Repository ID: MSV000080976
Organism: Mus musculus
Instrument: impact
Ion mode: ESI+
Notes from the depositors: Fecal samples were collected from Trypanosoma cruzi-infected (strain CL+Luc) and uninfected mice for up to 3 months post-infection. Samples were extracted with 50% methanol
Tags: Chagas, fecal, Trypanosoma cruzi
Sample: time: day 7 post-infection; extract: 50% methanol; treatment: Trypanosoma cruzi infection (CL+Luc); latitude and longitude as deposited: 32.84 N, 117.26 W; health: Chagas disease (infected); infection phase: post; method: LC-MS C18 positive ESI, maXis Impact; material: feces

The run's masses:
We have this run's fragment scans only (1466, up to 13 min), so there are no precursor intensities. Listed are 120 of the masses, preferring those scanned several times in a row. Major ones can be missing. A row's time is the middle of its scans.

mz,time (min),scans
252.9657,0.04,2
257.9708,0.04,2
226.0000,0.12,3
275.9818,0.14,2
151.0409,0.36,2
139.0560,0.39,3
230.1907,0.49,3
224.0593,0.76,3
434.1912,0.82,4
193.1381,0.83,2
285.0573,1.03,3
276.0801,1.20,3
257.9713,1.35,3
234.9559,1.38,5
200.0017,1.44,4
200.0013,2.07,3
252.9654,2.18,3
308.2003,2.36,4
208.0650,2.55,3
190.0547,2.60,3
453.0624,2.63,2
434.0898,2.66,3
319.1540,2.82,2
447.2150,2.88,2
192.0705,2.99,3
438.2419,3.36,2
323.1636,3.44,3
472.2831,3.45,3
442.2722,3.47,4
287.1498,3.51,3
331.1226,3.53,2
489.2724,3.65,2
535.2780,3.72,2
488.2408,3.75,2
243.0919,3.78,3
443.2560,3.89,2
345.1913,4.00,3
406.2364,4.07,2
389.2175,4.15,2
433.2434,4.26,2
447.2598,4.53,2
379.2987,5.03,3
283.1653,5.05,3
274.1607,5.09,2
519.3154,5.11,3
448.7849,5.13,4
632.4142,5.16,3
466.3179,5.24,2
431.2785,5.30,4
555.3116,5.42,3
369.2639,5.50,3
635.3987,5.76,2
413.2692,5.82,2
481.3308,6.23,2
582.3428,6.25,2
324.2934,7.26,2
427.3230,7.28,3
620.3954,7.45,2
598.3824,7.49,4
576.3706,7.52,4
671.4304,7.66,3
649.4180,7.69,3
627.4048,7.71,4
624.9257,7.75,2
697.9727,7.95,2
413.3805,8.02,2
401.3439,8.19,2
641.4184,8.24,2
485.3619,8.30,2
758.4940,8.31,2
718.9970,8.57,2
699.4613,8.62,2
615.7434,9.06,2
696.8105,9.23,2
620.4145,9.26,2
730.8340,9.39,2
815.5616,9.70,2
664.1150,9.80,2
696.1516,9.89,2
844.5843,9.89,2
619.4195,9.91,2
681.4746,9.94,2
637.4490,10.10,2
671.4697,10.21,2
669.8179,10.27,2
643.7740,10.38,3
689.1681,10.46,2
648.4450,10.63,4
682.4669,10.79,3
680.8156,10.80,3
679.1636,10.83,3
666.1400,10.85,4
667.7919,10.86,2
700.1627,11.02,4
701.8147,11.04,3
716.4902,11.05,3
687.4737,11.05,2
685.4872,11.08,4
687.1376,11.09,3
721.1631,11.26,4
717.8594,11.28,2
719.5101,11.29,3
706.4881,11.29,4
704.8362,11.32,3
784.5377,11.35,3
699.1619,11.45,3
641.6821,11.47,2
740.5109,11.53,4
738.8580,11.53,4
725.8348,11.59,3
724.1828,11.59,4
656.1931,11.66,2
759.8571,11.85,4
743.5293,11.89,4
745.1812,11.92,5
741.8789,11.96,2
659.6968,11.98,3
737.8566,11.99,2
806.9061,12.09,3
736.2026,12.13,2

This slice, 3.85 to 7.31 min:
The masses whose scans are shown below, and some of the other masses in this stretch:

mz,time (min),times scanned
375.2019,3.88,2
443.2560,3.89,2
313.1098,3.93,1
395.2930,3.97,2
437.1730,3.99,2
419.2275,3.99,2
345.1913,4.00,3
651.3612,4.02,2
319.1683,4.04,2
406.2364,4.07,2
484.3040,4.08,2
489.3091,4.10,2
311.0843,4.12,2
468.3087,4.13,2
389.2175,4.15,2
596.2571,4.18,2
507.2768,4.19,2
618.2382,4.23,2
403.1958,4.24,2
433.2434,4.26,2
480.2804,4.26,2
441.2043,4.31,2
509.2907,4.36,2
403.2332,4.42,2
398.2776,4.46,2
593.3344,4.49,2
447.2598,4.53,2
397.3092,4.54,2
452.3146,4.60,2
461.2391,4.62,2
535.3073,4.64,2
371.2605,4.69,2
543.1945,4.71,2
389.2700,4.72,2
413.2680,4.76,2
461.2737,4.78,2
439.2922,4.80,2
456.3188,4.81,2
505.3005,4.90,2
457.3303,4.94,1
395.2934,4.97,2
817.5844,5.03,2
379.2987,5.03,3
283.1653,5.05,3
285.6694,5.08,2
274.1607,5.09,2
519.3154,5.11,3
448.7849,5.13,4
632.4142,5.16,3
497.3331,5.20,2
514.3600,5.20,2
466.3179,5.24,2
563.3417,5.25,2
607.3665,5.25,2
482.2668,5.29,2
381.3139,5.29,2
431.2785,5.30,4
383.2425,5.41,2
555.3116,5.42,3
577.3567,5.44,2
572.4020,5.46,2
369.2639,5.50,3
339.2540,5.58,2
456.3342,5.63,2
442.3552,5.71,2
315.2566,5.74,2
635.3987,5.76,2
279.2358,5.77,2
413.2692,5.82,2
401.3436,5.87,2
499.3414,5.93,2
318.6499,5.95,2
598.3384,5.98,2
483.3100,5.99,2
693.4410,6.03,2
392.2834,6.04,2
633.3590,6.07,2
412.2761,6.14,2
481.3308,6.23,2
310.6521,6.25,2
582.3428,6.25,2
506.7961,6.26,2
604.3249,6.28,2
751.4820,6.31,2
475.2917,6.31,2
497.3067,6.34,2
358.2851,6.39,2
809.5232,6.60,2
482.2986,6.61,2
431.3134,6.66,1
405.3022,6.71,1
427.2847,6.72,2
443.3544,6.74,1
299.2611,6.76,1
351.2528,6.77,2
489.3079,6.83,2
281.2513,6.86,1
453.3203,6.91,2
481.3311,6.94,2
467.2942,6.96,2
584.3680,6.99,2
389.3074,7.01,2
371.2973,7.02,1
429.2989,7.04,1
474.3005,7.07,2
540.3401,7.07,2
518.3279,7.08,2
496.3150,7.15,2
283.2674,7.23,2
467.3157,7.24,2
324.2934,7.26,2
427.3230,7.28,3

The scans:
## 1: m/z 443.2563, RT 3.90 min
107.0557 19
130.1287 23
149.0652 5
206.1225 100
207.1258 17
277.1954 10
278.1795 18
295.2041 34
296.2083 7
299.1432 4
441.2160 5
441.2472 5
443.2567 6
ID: Best ion formula, uncertain: C25H35N2O5+. A better scan would help confirm this. Some main peaks are unassigned, so the spectrum may be mixed.

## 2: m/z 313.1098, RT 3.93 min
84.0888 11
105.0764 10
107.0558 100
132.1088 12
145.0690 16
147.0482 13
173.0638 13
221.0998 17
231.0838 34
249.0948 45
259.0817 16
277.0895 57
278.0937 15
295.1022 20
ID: Best ion formula, uncertain: C18H17O5+. A better scan would help confirm this.

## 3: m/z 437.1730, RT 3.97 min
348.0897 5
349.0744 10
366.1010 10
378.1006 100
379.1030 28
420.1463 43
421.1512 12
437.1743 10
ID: Mass differences fit NH3 to 420.1463, C3H9N to 378.1006.

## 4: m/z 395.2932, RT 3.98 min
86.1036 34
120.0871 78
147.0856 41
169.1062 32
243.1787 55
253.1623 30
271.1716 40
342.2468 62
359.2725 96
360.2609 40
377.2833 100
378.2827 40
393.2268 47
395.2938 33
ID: Likely formula C22H38N2O4 ([M+H]+, ion C22H39N2O4+). Some main peaks are unassigned, so the spectrum may be mixed.

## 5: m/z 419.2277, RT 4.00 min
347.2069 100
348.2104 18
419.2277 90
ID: Likely formula C18H36O9 ([M+Na]+, ion C18H36NaO9+). Confidence 0.90.
Candidates for C18H36O9 [M+Na]+, with the chance of each: CCCOCCOCCOCCOCCOCCOCCOCCC(=O)O: 6%; O=C(O)CCOCCCOCCCOCCCOCCCOCC(O)CO (in silico): 4%; CC(C)OCCOCCOCCOCCOCCOCCOCCC(=O)O: 4%; COCCOCCOCCOCCOCCCOCCCOCCC(=O)O (in silico): 3%; not listed: 83%

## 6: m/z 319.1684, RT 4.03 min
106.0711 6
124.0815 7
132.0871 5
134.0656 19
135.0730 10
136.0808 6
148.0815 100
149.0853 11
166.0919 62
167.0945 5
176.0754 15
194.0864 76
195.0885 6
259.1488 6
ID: Composition C17H23N2O4+; not identified further. A better scan would help confirm this. Some main peaks are unassigned, so the spectrum may be mixed.

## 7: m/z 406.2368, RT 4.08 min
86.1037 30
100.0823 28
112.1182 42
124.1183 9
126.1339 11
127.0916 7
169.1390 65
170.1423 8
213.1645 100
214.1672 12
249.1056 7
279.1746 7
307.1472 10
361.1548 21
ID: Best ion formula, uncertain: C21H32N3O5+. A better scan would help confirm this. Some main peaks are unassigned, so the spectrum may be mixed.

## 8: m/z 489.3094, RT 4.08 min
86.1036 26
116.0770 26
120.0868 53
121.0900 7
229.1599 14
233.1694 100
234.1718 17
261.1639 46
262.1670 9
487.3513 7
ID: Likely formula C26H40N4O5 ([M+H]+, ion C26H41N4O5+). Some main peaks are unassigned, so the spectrum may be mixed.

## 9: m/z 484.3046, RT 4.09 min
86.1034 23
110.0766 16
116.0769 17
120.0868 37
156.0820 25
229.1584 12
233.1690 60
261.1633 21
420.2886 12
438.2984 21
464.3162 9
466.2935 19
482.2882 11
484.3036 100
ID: Mass differences fit H2O to 466.2935, CH2O2 to 438.2984, CH2O2 + H2O to 420.2886. Fragments with one fitting formula: 156.0820 C11H10N+.

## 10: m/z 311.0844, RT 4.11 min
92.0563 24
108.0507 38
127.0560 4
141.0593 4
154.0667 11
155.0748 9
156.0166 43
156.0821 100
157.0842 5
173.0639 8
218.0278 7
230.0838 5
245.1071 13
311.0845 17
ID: [M+H]+ of C12H14N4O4S, probably Sulfadimethoxine, COc1cc(NS(=O)(=O)c2ccc(N)cc2)nc(OC)n1. Confidence 0.80. Class: Benzene and substituted derivatives.
Candidates for C12H14N4O4S [M+H]+, with the chance of each: Sulfadimethoxine, COc1cc(NS(=O)(=O)c2ccc(N)cc2)nc(OC)n1: 80%; Sulfadoxine, COc1ncnc(NS(=O)(=O)c2ccc(N)cc2)c1OC: 8%; sulphamoprine, COc1cc(OC)nc(NS(=O)(=O)c2ccc(N)cc2)n1: 7%; not listed: 5%
Annotated peaks: 311.0845 precursor; 245.1071 C12H13N4O2+ loss of H2O2S; 218.0278 C11H8NO2S+ loss of CH7N3O2; 173.0639 C8H13O2S+ loss of C4H2N4O2; 156.0821 C11H10N+ loss of CH5N3O4S; 127.0560 C10H7+ loss of C2H8N4O4S

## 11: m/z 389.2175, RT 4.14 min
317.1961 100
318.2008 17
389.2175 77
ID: Best ion formula, uncertain: C17H34NaO8+. Confidence 0.80.
Candidates for C17H34O8 [M+Na]+, with the chance of each: CCCCOCCOCCOCCOCCOCCOCCC(=O)O: 37%; not listed: 63%

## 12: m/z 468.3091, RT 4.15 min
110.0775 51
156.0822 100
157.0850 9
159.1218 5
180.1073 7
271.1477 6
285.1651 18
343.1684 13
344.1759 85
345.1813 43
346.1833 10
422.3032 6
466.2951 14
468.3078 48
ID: Best ion formula, uncertain: C24H42N3O6+. A better scan would help confirm this. Some main peaks are unassigned, so the spectrum may be mixed.

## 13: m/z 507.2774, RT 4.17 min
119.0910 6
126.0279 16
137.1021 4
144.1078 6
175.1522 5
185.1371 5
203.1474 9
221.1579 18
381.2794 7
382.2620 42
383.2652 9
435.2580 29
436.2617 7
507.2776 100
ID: Best ion formula, uncertain: C23H43N2O8S+. Confidence 0.51.
Annotated peaks: 507.2776 precursor; 435.2580 C20H39N2O6S+ loss of C3H4O2; 221.1579 C11H25O2S+; 203.1474 C11H23OS+; 185.1371 C11H21S+; 119.0910 C6H15S+

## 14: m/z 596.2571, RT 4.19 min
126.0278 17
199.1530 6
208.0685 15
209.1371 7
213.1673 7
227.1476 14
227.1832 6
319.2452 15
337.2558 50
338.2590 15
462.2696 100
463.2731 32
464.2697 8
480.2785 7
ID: [M+H]+ of C26H45NO10S2; a weak lead is 3-Sulfocholyltaurine, CC(CCC(=O)NCCS(=O)(=O)O)C1CCC2C3C(O)CC4CC(OS(=O)(=O)O)CCC4(C)C3CC(O)C12C or something close to it. Confidence 0.53.
Candidates for C26H45NO10S2 [M+H]+, with the chance of each: 3-Sulfocholyltaurine, CC(CCC(=O)NCCS(=O)(=O)O)C1CCC2C3C(O)CC4CC(OS(=O)(=O)O)CCC4(C)C3CC(O)C12C: 40%; CC(CCC(=O)NCCS(=O)(=O)O)C1CCC2C3C(OS(=O)(=O)O)CC4CC(O)CCC4(C)C3CC(O)C12C: 13%; CC(CCC(=O)NCCS(=O)(=O)O)C1CCC2C3C(OS(=O)(=O)O)C(O)C4CC(O)CCC4(C)C3CCC12C: 6%; not listed: 41%
Annotated peaks: 227.1832 C14H27S+; 227.1476 C13H23OS+; 213.1673 C13H25S+; 209.1371 C13H21S+; 199.1530 C12H23S+

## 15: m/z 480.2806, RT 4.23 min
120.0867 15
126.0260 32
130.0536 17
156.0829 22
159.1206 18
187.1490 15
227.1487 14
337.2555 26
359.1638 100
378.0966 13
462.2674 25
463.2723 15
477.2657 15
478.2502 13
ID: Best ion formula, uncertain: C26H42NO5S+.

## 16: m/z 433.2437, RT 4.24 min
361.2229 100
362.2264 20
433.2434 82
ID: Likely formula C19H38O9 ([M+Na]+, ion C19H38NaO9+). Confidence 0.72. Class: Carboxylic acids and derivatives.
Candidates for C19H38O9 [M+Na]+, with the chance of each: CCCCOCCOCCOCCOCCOCCOCCOCCC(=O)O: 23%; not listed: 77%

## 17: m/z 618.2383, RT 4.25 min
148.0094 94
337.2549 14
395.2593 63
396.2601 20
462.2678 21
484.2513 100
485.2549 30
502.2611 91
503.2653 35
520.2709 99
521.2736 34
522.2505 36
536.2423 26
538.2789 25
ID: Elutes with scan 14, and together they fit one molecule, C26H45NO10S2, as [M+H]+ there and [M+Na]+ here. [M+Na]+ of C26H45NO10S2; a weak lead is 3-Sulfocholyltaurine, CC(CCC(=O)NCCS(=O)(=O)O)C1CCC2C3C(O)CC4CC(OS(=O)(=O)O)CCC4(C)C3CC(O)C12C or something close to it. Confidence 0.51. Class: Steroids and steroid derivatives.
Candidates for C26H45NO10S2 [M+Na]+, with the chance of each: 3-Sulfocholyltaurine, CC(CCC(=O)NCCS(=O)(=O)O)C1CCC2C3C(O)CC4CC(OS(=O)(=O)O)CCC4(C)C3CC(O)C12C: 13%; CC(CCC(=O)NCCS(=O)(=O)O)C1CCC2C3C(OS(=O)(=O)O)CC4CC(O)CCC4(C)C3CC(O)C12C: 9%; CC(CCC(=O)NCCS(=O)(=O)O)C1CCC2C3C(OS(=O)(=O)O)C(O)C4CC(O)CCC4(C)C3CCC12C: 7%; not listed: 71%
Annotated peaks: 536.2423 C24H42NO8S2+ loss of C2H3NaO2; 522.2505 C25H41NNaO7S+ loss of CH4O3S

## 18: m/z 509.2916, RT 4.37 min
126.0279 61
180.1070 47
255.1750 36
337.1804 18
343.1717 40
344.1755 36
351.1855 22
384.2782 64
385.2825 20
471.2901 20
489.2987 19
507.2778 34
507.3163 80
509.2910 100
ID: Likely formula C23H44N2O8S ([M+H]+, ion C23H45N2O8S+). Confidence 0.75.
Candidates for C23H44N2O8S [M+H]+, with the chance of each: C[N+](C)(C)CC(CC(=O)[O-])OC(=O)CCCCCCCCCCCCC(=O)NCCS(=O)(=O)O (in silico): 23%; not listed: 77%
Annotated peaks: 509.2910 precursor; 384.2782 C21H38NO5+ loss of C2H7NO3S; 351.1855 C16H31O6S+ loss of C7H14N2O2; 337.1804 C14H29N2O5S+ loss of C9H16O3; 255.1750 C18H23O+; 180.1070 C7H18NO2S+

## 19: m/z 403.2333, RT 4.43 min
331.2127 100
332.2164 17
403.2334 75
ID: Likely formula C18H36O8 ([M+Na]+, ion C18H36NaO8+). Confidence 0.85.

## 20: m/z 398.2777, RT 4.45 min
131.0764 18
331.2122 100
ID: Elutes with scan 19, and together they fit one molecule, C18H36O8, as [M+Na]+ there and [M+NH4]+ here. The ion is then C18H40NO8+.
Annotated peaks: 331.2122 C17H31O6+

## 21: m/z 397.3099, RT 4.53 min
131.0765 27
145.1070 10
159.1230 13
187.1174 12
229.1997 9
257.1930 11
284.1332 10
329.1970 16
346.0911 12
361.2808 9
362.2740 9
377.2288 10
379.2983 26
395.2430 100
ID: Mass differences fit H2O to 379.2983.

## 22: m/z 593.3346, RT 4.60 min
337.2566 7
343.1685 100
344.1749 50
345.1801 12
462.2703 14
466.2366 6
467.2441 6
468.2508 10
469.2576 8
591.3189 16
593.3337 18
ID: Likely formula C33H44N4O6 ([M+H]+, ion C33H45N4O6+). Confidence 0.86.
Candidates for C33H44N4O6 [M+H]+, with the chance of each: CCC1=C(C)C(=O)NC1CC1=NC(=Cc2[nH]c(CC3NC(=O)C(CC)C3C)c(C)c2CCC(=O)O)C(CCC(=O)O)=C1C (in silico): 12%; CCC=C(C)C(Cc1[nH]c(C=C2N=C(CC3NC(=O)C(C)=C3CC)C(C)=C2CCC(=O)O)c(CCC(=O)O)c1C)NC=O: 4%; not listed: 84%
Annotated peaks: 593.3337 precursor; 469.2576 C28H37O6+ loss of C5H8N4; 468.2508 C26H34N3O5+ loss of C7H11NO; 467.2441 C28H35O6+ loss of C5H10N4; 337.2566 C24H33O+

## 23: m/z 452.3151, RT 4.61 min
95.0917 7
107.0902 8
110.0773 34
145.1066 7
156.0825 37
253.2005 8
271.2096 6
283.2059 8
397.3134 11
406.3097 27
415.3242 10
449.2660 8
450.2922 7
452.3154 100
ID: Composition C24H42N3O5+; not identified further. A better scan would help confirm this.

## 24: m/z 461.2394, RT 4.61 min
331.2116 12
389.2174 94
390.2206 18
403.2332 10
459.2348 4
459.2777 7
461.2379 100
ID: Best ion formula, uncertain: C20H38NaO10+. Confidence 0.64.
Candidates for C20H38O10 [M+Na]+, with the chance of each: C=CCOCCOCCOCCOCCOCCOCCOCCOCCC(=O)O: 47%; not listed: 53%

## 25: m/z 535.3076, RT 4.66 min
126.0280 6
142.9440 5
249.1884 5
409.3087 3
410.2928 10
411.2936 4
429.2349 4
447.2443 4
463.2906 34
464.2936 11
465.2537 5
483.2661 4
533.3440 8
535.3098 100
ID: Likely formula C25H46N2O8S ([M+H]+, ion C25H47N2O8S+). A better scan would help confirm this. Confidence 0.75.
Candidates for C25H46N2O8S [M+H]+, with the chance of each: C[N+](C)(C)CC(CC(=O)[O-])OC(=O)CCCCCCCC=CCCCCCC(=O)NCCS(=O)(=O)O (in silico): 16%; not listed: 84%
Annotated peaks: 535.3098 precursor; 465.2537 C22H41O8S+ loss of C3H6N2; 463.2906 C22H43N2O6S+ loss of C3H4O2; 447.2443 C22H39O7S+ loss of C3H8N2O; 429.2349 C22H37O6S+ loss of C3H10N2O2

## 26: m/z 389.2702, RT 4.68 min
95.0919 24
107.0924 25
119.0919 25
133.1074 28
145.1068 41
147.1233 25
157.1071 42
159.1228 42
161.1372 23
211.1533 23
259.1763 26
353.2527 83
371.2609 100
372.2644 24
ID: Composition C24H37O4+; not identified further. Some main peaks are unassigned, so the spectrum may be mixed.

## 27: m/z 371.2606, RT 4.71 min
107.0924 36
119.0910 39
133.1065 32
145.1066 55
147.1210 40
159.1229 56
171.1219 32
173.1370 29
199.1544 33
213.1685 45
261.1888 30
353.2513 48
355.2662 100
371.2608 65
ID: Composition C24H35O3+; not identified further. Some main peaks are unassigned, so the spectrum may be mixed.

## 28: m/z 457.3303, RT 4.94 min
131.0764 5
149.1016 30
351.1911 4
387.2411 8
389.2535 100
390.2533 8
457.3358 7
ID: Best ion formula, uncertain: C27H46NaO4+. This ion alone may not settle the call. Some main peaks are unassigned, so the spectrum may be mixed.

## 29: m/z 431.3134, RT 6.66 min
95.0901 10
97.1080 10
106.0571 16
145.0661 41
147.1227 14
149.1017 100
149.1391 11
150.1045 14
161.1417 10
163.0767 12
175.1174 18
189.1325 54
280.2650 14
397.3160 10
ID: Composition C22H43N2O6+; not identified further. A better scan would help confirm this.

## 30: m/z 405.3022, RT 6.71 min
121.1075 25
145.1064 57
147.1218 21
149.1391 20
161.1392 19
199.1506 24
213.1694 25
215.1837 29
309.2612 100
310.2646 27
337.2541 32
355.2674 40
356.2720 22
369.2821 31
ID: [M+H]+ of C25H40O4; probably methyl (3alpha)-3-hydroxy-12-oxocholan-24-oate, COC(=O)CCC(C)C1CCC2C3CCC4CC(O)CCC4(C)C3CC(=O)C12C or a near isomer.

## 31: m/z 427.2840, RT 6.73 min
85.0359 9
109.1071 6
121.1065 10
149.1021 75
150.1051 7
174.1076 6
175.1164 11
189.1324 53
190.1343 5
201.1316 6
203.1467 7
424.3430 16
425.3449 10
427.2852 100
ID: Comes out with scan 30, and the two masses fit one molecule, C25H40O4, as [M+H]+ there and [M+Na]+ here. So this ion is probably C25H40NaO4+.

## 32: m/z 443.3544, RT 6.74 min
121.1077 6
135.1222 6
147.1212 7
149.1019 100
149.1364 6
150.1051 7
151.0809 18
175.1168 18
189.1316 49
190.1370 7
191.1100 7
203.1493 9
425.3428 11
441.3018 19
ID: Composition C29H47O3+; not identified further. A better scan would help confirm this. Some main peaks are unassigned, so the spectrum may be mixed.

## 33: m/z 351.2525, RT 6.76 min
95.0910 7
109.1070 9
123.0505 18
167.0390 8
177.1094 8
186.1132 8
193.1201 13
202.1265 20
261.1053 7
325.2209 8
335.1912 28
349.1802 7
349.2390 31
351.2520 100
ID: Best ion formula, uncertain: C19H36NaO4+. This ion alone may not settle the call.

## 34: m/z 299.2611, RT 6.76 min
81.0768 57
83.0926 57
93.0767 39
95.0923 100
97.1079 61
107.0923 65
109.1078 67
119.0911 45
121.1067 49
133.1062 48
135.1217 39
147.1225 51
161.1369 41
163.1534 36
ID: Best ion formula, uncertain: C18H35O3+. This ion alone may not settle the call. Some main peaks are unassigned, so the spectrum may be mixed.

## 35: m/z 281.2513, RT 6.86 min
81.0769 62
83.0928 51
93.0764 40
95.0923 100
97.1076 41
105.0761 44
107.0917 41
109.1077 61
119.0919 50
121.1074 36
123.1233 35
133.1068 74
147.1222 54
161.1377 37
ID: Composition C18H33O2+; not identified further. Some main peaks are unassigned, so the spectrum may be mixed.

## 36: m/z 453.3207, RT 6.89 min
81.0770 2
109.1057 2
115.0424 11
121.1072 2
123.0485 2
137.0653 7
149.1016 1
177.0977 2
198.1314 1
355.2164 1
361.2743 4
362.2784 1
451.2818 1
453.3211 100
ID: Composition C24H46NaO6+; not identified further. A better scan would help confirm this.

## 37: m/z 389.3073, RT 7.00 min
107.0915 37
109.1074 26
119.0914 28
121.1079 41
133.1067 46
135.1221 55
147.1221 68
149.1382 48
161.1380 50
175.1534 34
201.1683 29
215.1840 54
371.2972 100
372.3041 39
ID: Composition C25H41O3+; not identified further. A better scan would help confirm this. Some main peaks are unassigned, so the spectrum may be mixed.

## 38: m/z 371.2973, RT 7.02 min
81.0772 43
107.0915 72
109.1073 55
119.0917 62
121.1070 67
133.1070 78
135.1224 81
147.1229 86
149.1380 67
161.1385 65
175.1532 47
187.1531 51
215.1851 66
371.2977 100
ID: Best ion formula, uncertain: C25H39O2+. A better scan would help confirm this. Some main peaks are unassigned, so the spectrum may be mixed.

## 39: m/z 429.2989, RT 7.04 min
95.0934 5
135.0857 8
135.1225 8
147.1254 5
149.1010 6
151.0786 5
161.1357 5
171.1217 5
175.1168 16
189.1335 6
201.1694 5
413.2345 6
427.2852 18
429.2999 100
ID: Best ion formula, uncertain: C25H42NaO4+. A better scan would help confirm this.

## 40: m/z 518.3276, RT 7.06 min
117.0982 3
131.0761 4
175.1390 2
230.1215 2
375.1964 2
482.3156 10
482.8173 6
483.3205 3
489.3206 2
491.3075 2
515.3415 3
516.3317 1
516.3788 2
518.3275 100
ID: Best ion formula, uncertain: C26H49NO7P+. A better scan would help confirm this.

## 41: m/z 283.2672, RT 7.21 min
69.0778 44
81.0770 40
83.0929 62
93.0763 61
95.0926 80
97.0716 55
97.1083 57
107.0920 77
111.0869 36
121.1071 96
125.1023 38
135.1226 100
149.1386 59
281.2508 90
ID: Best ion formula, uncertain: C18H35O2+. Some main peaks are unassigned, so the spectrum may be mixed.

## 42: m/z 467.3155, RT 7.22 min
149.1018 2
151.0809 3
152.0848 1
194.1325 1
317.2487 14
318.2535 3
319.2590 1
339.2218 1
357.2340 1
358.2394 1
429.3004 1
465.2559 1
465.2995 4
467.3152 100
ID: Best ion formula, uncertain: C28H44NaO4+. A better scan would help confirm this. Confidence 0.79.

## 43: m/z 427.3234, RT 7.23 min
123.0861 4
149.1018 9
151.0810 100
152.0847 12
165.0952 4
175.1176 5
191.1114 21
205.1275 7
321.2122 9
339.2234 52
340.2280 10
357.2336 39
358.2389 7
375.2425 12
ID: Best ion formula, uncertain: C28H43O3+. Some main peaks are unassigned, so the spectrum may be mixed.

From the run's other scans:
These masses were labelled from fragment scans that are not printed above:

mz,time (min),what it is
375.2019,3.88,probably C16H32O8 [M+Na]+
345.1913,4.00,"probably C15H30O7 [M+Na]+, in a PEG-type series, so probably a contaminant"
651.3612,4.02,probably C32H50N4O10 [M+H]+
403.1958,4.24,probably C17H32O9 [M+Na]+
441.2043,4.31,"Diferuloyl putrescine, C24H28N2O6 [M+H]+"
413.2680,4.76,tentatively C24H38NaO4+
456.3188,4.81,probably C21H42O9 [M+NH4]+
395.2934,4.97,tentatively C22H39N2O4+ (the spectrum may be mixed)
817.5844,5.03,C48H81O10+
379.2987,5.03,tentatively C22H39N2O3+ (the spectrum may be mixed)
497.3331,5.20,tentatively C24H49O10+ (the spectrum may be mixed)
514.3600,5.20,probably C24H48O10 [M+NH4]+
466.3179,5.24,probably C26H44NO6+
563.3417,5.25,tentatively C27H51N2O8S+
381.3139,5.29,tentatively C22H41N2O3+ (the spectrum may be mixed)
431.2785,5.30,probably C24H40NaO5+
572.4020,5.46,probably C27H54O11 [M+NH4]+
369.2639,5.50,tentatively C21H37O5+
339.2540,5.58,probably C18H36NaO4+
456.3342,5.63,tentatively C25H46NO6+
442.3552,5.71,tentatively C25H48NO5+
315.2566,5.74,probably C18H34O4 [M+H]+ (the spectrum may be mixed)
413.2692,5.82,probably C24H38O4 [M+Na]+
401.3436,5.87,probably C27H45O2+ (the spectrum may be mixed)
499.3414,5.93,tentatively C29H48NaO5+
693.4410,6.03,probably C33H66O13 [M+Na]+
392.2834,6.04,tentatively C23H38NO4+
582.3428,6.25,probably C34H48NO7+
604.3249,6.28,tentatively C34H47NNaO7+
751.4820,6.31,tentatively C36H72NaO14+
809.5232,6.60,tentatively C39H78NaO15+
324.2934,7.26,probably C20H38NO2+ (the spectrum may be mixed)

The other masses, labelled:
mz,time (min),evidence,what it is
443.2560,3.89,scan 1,tentatively C25H35N2O5+ (the spectrum may be mixed)
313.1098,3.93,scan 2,tentatively C18H17O5+
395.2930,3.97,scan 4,probably C22H38N2O4 [M+H]+ (the spectrum may be mixed)
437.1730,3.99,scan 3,unlabelled
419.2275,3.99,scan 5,probably C18H36O9 [M+Na]+
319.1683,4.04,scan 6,probably C17H23N2O4+ (the spectrum may be mixed)
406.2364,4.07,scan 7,tentatively C21H32N3O5+ (the spectrum may be mixed)
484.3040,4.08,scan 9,unlabelled
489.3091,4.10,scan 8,probably C26H40N4O5 [M+H]+ (the spectrum may be mixed)
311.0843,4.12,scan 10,"likely Sulfadimethoxine, C12H14N4O4S [M+H]+, often an added standard"
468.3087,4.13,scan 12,tentatively C24H42N3O6+ (the spectrum may be mixed)
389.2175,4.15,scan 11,"tentatively C17H34NaO8+, in a PEG-type series, so probably a contaminant"
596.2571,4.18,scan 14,"tentatively 3-Sulfocholyltaurine or an isomer, C26H45NO10S2 [M+H]+"
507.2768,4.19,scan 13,tentatively C23H43N2O8S+
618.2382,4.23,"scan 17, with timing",probably [M+Na]+ of the molecule that gives 596.2571 (tentatively 3-Sulfocholyltaurine or an isomer)
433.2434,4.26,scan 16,"probably C19H38O9 [M+Na]+, in a PEG-type series, so probably a contaminant"
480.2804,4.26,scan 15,tentatively C26H42NO5S+
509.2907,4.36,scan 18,probably C23H44N2O8S [M+H]+
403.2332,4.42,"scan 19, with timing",probably [M+Na]+ of the molecule that gives 398.2776 (C18H36O8)
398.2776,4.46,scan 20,probably C18H36O8 [M+NH4]+
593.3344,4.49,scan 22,probably C33H44N4O6 [M+H]+
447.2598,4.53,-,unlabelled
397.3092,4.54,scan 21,unlabelled
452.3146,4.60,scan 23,probably C24H42N3O5+
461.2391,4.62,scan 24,tentatively C20H38NaO10+
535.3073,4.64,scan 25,probably C25H46N2O8S [M+H]+
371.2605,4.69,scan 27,probably C24H35O3+ (the spectrum may be mixed)
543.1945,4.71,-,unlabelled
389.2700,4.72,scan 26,probably C24H37O4+ (the spectrum may be mixed)
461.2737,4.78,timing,probably [M+Na]+ of the molecule that gives 456.3188 (C21H42O9)
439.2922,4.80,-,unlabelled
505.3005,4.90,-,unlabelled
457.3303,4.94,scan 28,tentatively C27H46NaO4+ (the spectrum may be mixed)
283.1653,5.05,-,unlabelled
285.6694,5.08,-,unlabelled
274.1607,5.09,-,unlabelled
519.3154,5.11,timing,probably [M+Na]+ of the molecule that gives 514.3600 (C24H48O10)
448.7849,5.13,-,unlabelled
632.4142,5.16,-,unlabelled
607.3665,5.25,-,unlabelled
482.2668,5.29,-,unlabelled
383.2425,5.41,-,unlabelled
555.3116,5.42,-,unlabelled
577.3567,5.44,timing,probably [M+Na]+ of the molecule that gives 572.4020 (C27H54O11)
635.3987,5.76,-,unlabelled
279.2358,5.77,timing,probably [M+H-2H2O]+ of the molecule that gives 315.2566 (C18H34O4)
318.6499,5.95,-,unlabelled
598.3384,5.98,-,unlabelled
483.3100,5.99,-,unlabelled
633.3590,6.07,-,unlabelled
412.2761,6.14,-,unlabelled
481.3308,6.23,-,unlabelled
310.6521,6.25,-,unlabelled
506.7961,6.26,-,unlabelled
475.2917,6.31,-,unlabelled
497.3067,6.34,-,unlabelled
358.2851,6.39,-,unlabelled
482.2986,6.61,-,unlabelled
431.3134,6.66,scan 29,probably C22H43N2O6+
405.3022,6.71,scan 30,"likely methyl (3alpha)-3-hydroxy-12-oxocholan-24-oate or an isomer, C25H40O4 [M+H]+"
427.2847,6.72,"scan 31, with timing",probably [M+Na]+ of the molecule that gives 405.3022 (C25H40O4)
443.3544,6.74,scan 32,probably C29H47O3+ (the spectrum may be mixed)
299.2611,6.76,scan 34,tentatively C18H35O3+ (the spectrum may be mixed)
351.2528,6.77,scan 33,tentatively C19H36NaO4+
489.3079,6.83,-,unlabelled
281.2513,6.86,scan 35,probably C18H33O2+ (the spectrum may be mixed)
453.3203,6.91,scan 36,probably C24H46NaO6+
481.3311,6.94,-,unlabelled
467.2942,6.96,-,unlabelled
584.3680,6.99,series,"likely an ethoxylated polymer, one of a series with steps of C2H4O"
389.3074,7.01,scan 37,probably C25H41O3+ (the spectrum may be mixed)
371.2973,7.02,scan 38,tentatively C25H39O2+ (the spectrum may be mixed)
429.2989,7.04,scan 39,tentatively C25H42NaO4+
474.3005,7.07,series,"likely an ethoxylated polymer, one of a series with steps of C2H4O"
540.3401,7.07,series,"likely an ethoxylated polymer, one of a series with steps of C2H4O"
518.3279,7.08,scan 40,"tentatively C26H49NO7P+, in a PEG-type series, so probably a contaminant"
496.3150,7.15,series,"likely an ethoxylated polymer, one of a series with steps of C2H4O"
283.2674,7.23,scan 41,tentatively C18H35O2+ (the spectrum may be mixed)
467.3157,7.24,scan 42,tentatively C28H44NaO4+
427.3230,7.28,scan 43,tentatively C28H43O3+ (the spectrum may be mixed)

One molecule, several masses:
- At 4.18 min, 2 masses probably come from one molecule, tentatively 3-Sulfocholyltaurine or an isomer (C26H45NO10S2): 596.2571 [M+H]+ and 618.2382 [M+Na]+.
- At 4.46 min, 2 masses probably come from one molecule, C18H36O8: 398.2776 [M+NH4]+ and 403.2332 [M+Na]+.
- At 4.81 min, 2 masses probably come from one molecule, C21H42O9: 456.3188 [M+NH4]+ and 461.2737 [M+Na]+.
- At 5.20 min, 2 masses probably come from one molecule, C24H48O10: 514.3600 [M+NH4]+ and 519.3154 [M+Na]+.
- At 5.46 min, 2 masses probably come from one molecule, C27H54O11: 572.4020 [M+NH4]+ and 577.3567 [M+Na]+.
- At 5.74 min, 2 masses probably come from one molecule, C18H34O4: 315.2566 [M+H]+ and 279.2358 [M+H-2H2O]+.
- At 6.71 min, 2 masses probably come from one molecule, likely methyl (3alpha)-3-hydroxy-12-oxocholan-24-oate or an isomer (C25H40O4): 405.3022 [M+H]+ and 427.2847 [M+Na]+.